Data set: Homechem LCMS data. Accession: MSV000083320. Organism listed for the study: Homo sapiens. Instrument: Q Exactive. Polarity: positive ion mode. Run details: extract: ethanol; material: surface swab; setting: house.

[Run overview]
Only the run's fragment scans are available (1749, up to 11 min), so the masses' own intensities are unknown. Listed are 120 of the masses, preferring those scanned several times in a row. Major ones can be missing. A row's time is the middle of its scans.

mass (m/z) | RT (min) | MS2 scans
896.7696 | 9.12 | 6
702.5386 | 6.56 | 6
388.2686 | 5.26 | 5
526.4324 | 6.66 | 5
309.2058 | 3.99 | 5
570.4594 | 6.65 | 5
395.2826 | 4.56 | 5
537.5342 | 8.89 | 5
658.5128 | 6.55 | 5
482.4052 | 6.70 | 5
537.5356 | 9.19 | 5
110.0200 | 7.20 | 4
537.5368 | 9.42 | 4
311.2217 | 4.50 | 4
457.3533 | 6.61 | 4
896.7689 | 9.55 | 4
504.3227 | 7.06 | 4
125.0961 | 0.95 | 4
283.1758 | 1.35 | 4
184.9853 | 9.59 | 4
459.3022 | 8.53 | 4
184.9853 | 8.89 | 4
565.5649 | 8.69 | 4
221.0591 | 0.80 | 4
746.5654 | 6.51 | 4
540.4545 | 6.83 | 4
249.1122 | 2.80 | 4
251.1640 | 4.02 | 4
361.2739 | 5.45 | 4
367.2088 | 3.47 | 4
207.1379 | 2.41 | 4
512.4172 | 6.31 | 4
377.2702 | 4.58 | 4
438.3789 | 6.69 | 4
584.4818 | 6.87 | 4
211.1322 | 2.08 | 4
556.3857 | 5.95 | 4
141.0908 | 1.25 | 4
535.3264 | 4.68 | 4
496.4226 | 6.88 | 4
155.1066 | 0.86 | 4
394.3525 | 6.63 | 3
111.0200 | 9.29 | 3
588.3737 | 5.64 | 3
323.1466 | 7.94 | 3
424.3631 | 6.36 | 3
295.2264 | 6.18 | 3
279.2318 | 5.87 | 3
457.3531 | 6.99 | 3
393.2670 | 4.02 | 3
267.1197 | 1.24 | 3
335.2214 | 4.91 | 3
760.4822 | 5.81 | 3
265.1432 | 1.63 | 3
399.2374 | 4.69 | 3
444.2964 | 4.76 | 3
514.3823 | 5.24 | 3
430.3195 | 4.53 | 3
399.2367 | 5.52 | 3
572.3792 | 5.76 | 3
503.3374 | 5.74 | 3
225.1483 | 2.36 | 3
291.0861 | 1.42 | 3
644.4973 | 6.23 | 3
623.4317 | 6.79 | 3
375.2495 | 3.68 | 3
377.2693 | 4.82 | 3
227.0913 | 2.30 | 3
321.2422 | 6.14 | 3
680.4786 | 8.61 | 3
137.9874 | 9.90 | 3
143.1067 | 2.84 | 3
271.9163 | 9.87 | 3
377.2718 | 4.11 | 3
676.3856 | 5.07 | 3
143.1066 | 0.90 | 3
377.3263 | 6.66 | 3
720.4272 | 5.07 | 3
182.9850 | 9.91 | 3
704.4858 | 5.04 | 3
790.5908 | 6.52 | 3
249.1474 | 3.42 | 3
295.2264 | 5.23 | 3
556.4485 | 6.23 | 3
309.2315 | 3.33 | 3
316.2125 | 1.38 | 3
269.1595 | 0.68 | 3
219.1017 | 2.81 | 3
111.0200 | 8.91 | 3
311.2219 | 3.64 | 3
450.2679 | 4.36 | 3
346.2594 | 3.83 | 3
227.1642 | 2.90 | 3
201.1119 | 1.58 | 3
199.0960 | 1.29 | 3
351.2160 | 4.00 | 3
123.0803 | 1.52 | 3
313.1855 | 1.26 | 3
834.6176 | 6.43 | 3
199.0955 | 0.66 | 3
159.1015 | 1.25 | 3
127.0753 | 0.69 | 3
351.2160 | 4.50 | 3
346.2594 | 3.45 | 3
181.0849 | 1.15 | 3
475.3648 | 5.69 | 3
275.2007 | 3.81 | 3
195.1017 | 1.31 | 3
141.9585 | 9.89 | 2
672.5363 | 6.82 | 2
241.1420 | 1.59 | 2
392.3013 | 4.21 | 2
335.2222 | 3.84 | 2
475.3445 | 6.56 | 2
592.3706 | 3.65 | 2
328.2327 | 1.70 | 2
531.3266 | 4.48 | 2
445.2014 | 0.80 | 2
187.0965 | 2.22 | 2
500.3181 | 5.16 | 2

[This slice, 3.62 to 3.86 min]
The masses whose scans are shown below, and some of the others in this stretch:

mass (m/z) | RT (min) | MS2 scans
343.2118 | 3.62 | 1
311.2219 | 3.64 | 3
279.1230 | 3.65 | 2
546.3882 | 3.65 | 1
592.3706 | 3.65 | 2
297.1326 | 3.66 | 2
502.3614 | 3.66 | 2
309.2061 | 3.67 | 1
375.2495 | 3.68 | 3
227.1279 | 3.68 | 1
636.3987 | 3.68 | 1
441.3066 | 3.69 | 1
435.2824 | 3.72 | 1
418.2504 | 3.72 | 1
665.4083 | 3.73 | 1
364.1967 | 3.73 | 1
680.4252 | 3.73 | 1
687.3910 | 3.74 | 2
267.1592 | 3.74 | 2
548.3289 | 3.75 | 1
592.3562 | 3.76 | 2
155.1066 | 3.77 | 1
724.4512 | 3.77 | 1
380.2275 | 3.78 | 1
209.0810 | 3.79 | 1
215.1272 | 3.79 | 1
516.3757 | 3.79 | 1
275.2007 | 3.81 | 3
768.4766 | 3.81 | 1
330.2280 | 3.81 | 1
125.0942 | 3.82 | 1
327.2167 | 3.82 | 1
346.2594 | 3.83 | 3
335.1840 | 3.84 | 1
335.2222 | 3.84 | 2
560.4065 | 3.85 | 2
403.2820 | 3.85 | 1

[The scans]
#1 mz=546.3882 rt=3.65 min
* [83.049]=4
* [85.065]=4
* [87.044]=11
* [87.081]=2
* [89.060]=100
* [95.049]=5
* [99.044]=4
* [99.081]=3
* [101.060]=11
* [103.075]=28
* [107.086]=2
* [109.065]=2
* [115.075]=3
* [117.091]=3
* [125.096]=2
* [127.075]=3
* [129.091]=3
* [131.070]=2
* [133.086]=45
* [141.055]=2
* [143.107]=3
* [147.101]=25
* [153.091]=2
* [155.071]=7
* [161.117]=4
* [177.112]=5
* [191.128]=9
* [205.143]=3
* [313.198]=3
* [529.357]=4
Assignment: Assigned product ions: 133.086 C6H13O3+, 103.075 C5H11O2+, 89.060 C4H9O2+. Tentative composition C25H56NO11+.
Ranked candidates for C25H52O11 [M+NH4]+:
  CCCCOCCOCCOCCOCCOCCOCCOCCOCCOCCOCCOC 0.24
  not listed 0.76

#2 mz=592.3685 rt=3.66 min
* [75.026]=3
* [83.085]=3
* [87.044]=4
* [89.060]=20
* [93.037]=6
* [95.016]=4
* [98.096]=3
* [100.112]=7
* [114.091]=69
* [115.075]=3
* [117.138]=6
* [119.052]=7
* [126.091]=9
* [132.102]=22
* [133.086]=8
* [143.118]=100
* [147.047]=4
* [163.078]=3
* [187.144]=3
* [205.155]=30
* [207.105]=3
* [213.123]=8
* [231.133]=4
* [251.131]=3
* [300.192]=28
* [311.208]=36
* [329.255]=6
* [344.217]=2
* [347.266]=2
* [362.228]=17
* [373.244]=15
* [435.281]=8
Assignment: Tentative composition C29H54NO11+. This spectrum alone may not be enough to confirm it.

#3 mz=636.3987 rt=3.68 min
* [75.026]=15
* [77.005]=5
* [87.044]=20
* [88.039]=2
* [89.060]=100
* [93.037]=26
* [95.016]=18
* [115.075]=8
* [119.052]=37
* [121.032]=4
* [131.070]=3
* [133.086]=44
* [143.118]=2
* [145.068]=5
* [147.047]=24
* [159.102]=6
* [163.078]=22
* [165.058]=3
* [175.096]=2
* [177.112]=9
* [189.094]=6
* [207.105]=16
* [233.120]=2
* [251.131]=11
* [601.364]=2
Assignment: Low-mass fragments fit 89.060 C4H9O2+, 87.044 C4H7O2+. Often a marker: 89.060 (polyethylene glycol unit); isomers are possible. Formula: undetermined. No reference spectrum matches.

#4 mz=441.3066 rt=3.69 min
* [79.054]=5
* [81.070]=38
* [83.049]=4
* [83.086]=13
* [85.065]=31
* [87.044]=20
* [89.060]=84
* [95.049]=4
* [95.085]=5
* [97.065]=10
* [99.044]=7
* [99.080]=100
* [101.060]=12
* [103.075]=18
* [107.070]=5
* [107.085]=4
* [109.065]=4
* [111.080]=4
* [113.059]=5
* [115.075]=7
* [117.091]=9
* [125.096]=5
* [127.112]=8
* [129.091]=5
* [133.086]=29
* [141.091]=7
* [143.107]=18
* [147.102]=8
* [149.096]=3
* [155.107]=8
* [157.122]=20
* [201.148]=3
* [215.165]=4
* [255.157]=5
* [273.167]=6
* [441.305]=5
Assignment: Assigned product ions: 99.080 C6H11O+, 89.060 C4H9O2+, 81.070 C6H9+. Tentative composition C21H45O9+.

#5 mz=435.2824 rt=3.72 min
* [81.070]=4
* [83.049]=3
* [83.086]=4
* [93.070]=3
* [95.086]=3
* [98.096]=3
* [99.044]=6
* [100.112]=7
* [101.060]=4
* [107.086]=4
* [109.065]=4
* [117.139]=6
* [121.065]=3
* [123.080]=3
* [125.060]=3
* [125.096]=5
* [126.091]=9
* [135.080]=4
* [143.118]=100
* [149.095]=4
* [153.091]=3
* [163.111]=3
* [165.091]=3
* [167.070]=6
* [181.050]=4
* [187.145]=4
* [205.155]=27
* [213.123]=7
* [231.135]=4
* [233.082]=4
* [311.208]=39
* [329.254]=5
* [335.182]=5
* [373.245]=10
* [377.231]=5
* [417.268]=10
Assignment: Low-mass fragments fit 117.139 C6H17N2+, 100.112 C6H14N+. Formula: undetermined. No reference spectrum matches.

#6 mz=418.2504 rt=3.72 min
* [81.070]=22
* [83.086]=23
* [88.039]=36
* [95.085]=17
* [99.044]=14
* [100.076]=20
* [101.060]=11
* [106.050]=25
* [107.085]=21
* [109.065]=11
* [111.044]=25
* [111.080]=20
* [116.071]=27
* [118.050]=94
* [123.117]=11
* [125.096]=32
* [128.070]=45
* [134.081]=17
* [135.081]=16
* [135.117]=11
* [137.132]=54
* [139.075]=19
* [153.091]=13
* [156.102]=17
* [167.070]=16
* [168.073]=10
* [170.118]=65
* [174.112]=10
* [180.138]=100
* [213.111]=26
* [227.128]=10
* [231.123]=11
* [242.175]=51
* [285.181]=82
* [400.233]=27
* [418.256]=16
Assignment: Low-mass fragments fit 170.118 C9H16NO2+, 137.132 C10H17+, 118.050 C4H8NO3+, 116.071 C5H10NO2+, 88.039 C3H6NO2+. Formula: undetermined. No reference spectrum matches.

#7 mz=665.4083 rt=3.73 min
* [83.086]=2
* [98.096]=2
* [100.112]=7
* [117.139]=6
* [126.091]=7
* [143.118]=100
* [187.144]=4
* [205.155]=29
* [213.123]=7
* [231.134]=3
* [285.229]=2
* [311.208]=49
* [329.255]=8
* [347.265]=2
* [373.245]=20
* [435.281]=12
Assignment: Assigned ions: 435.281 C19H39N4O7+, 373.245 C17H33N4O5+, 205.155 C9H21N2O3+, 143.118 C7H15N2O+. Tentative composition C29H57N6O11+.

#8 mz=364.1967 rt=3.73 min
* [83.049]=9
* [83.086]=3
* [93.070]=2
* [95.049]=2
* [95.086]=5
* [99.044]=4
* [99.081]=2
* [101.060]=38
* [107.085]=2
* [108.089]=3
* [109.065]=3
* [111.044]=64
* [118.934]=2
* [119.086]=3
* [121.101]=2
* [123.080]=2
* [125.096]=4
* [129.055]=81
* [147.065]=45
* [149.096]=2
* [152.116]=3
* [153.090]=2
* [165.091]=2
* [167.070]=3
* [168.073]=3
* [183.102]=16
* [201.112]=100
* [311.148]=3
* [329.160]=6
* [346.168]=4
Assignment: Assigned ions: 201.112 C10H17O4+, 183.102 C10H15O3+, 147.065 C6H11O4+, 129.055 C6H9O3+, 111.044 C6H7O2+, 101.060 C5H9O2+. Tentatively 6-[4-(5-carboxypentanoyloxy)butoxy]-6-oxohexanoic acid, O=C(O)CCCCC(=O)OCCCCOC(=O)CCCCC(=O)O (C16H26O8, [M+NH4]+). Class: Carboxylic acids and derivatives.
Ranked candidates for C16H26O8 [M+NH4]+:
  6-[4-(5-carboxypentanoyloxy)butoxy]-6-oxohexanoic acid, O=C(O)CCCCC(=O)OCCCCOC(=O)CCCCC(=O)O 0.62
  6-[3-(5-carboxypentanoyloxy)butoxy]-6-oxohexanoic acid, CC(CCOC(=O)CCCCC(=O)O)OC(=O)CCCCC(=O)O 0.15
  not listed 0.23

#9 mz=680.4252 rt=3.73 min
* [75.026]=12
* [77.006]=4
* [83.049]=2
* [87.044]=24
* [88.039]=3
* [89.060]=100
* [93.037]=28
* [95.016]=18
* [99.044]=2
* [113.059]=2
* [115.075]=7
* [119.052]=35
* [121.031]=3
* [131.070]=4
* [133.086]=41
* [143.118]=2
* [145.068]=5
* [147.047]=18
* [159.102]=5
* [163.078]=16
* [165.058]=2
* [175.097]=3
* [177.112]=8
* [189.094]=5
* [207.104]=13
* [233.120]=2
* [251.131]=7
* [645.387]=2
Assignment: Low-mass fragments fit 89.060 C4H9O2+, 87.044 C4H7O2+. Often a marker: 89.060 (polyethylene glycol unit); isomers are possible. Formula: undetermined. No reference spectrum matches.

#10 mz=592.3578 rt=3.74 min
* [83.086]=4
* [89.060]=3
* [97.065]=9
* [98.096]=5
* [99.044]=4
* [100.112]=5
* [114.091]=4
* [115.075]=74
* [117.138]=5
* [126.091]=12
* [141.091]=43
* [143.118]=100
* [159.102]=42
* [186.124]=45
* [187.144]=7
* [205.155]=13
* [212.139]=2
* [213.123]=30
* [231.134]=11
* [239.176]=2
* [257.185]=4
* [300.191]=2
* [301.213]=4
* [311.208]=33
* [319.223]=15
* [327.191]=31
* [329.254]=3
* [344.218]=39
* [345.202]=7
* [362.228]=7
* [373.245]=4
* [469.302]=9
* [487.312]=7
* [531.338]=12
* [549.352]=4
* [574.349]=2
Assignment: Peaks explained: 186.124 C8H16N3O2+, 143.118 C7H15N2O+, 115.075 C6H11O2+. Tentative composition C26H50N5O10+.

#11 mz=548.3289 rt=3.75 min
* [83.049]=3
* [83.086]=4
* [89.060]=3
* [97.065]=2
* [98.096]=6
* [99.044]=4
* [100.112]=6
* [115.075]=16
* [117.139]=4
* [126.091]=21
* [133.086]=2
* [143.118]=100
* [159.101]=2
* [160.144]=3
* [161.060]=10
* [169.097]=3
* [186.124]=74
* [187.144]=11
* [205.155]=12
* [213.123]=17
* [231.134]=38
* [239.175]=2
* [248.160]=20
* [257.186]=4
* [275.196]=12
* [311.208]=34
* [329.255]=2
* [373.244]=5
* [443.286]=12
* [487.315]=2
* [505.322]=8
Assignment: Assigned product ions: 231.134 C10H19N2O4+, 186.124 C8H16N3O2+, 143.118 C7H15N2O+, 126.091 C7H12NO+. C24H46N5O9+; most likely C24H45N5O9 as [M+H]+. No structure assigned. Class: Carboxylic acids and derivatives.

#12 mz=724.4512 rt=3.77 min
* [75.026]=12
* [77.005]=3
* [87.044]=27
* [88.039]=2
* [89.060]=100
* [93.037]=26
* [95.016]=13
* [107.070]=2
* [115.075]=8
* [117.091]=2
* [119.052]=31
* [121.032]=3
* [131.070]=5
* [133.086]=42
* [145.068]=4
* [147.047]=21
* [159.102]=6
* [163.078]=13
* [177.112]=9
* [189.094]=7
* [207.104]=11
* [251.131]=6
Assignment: Low-mass fragments fit 159.102 C8H15O3+, 89.060 C4H9O2+, 87.044 C4H7O2+. Often a marker: 89.060 (polyethylene glycol unit); isomers are possible. Formula: undetermined. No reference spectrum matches.

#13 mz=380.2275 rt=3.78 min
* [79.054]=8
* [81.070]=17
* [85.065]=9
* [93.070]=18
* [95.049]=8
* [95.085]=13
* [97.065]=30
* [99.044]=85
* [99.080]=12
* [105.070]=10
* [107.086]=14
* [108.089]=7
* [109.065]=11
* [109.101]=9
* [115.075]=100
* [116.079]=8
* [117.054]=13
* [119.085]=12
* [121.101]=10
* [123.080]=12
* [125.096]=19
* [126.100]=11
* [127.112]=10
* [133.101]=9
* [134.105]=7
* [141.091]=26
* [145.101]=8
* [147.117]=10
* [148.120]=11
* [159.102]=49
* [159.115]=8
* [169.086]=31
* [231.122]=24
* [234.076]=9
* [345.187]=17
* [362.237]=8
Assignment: Peaks explained: 169.086 C9H13O3+, 159.102 C8H15O3+, 141.091 C8H13O2+, 115.075 C6H11O2+, 99.044 C5H7O2+, 97.065 C6H9O+. C17H34NO8+; most likely C17H30O8 as [M+NH4]+. No structure assigned.

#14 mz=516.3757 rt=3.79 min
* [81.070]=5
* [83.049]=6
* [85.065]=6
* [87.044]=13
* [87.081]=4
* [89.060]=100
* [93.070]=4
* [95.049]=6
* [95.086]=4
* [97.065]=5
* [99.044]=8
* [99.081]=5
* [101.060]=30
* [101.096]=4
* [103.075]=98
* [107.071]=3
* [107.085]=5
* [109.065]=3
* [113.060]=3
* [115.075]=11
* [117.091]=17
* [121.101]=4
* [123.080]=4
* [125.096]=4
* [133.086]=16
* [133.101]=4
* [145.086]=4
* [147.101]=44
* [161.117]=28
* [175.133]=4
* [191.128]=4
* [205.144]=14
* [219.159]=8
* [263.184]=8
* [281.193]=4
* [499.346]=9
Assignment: Peaks explained: 147.101 C7H15O3+, 103.075 C5H11O2+, 89.060 C4H9O2+. C24H54NO10+; most likely C24H50O10 as [M+NH4]+. No structure assigned. Class: Organooxygen compounds.

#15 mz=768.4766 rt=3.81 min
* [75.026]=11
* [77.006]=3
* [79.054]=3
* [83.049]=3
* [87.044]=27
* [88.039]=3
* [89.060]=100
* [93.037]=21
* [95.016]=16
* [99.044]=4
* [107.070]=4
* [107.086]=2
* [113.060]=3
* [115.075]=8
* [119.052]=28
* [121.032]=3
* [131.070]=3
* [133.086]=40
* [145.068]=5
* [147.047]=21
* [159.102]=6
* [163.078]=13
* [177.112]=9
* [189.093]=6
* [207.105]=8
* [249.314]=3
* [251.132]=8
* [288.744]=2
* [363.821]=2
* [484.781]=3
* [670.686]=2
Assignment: Low-mass fragments fit 159.102 C8H15O3+, 89.060 C4H9O2+, 87.044 C4H7O2+. Often a marker: 89.060 (polyethylene glycol unit); isomers are possible. Formula: undetermined. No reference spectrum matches.

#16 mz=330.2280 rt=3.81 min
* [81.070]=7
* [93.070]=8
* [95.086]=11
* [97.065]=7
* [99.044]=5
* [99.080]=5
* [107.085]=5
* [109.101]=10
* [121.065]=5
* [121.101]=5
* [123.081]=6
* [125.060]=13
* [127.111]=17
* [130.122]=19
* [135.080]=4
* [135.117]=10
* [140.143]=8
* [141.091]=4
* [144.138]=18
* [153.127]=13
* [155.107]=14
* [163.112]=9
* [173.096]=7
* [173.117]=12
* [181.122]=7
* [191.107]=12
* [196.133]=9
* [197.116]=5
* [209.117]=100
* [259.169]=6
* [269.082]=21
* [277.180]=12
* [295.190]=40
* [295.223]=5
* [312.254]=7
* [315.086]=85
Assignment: Precursor loses H2O + NH3 to 295.190. C17H32NO5+; most likely C17H28O5 as [M+NH4]+. No structure assigned. Some main peaks are unassigned, so the spectrum may be mixed.

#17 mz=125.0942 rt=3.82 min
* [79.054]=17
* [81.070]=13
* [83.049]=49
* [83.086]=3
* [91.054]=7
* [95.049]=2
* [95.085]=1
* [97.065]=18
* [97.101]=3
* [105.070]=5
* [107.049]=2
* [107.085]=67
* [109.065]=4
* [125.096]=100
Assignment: Fragment formulas: 107.085 C8H11+, 97.065 C6H9O+, 91.054 C7H7+, 83.049 C5H7O+, 81.070 C6H9+, 79.054 C6H7+. C8H13O+; most likely C8H12O as [M+H]+. No structure assigned.

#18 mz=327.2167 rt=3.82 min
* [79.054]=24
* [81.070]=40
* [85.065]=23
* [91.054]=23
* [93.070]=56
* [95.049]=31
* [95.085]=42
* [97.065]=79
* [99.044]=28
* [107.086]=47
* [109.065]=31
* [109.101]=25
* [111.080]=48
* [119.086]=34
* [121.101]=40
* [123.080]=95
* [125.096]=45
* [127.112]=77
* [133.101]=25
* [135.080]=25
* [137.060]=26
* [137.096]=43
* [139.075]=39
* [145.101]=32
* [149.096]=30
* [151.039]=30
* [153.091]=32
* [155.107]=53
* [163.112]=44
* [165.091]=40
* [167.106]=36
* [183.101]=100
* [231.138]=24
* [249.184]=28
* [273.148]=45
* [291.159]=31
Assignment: Peaks explained: 183.101 C10H15O3+, 123.080 C8H11O+, 97.065 C6H9O+. C18H31O5+; most likely C18H30O5 as [M+H]+. No structure assigned.

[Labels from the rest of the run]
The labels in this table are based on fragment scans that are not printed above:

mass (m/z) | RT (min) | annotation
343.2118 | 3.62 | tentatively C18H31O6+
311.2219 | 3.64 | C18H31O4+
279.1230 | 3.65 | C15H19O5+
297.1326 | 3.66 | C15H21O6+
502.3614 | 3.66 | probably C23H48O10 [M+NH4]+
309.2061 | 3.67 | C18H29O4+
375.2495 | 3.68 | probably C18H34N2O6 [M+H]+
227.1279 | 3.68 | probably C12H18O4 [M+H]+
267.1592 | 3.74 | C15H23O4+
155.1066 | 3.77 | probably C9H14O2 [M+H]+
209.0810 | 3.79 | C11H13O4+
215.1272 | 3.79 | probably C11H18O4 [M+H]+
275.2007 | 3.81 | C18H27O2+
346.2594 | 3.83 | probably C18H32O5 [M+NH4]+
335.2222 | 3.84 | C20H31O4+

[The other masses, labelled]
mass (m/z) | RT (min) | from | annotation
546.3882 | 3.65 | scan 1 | tentatively C25H56NO11+
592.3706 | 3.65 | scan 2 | tentatively C29H54NO11+, in a PEG-type series, so probably a contaminant
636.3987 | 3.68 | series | probably a PEG-type polymer or detergent, one of a series with steps of C2H4O
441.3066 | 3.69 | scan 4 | tentatively C21H45O9+
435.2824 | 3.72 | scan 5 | not assigned
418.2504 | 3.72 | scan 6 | not assigned
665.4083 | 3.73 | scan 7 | tentatively C29H57N6O11+
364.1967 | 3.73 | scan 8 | tentatively 6-[4-(5-carboxypentanoyloxy)butoxy]-6-oxohexanoic acid, C16H26O8 [M+NH4]+, usually a lab contaminant
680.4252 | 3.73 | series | probably a PEG-type polymer or detergent, one of a series with steps of C2H4O
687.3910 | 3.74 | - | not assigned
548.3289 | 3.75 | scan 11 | probably C24H45N5O9 [M+H]+
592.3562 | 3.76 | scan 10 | tentatively C26H50N5O10+
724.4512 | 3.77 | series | probably a PEG-type polymer or detergent, one of a series with steps of C2H4O
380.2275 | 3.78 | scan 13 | probably C17H30O8 [M+NH4]+
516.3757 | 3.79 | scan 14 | probably C24H50O10 [M+NH4]+
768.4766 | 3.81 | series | probably a PEG-type polymer or detergent, one of a series with steps of C2H4O
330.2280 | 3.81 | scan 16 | probably C17H28O5 [M+NH4]+ (the spectrum may be mixed)
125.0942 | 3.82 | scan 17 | probably C8H12O [M+H]+
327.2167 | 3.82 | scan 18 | probably C18H30O5 [M+H]+
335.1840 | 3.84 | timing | probably [M+Na]+ of the molecule that gives 330.2280 (C17H28O5)
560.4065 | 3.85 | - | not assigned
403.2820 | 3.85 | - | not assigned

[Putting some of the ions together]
- At 3.81 min, 2 masses probably come from one molecule, C17H28O5: 330.2280 [M+NH4]+ and 335.1840 [M+Na]+.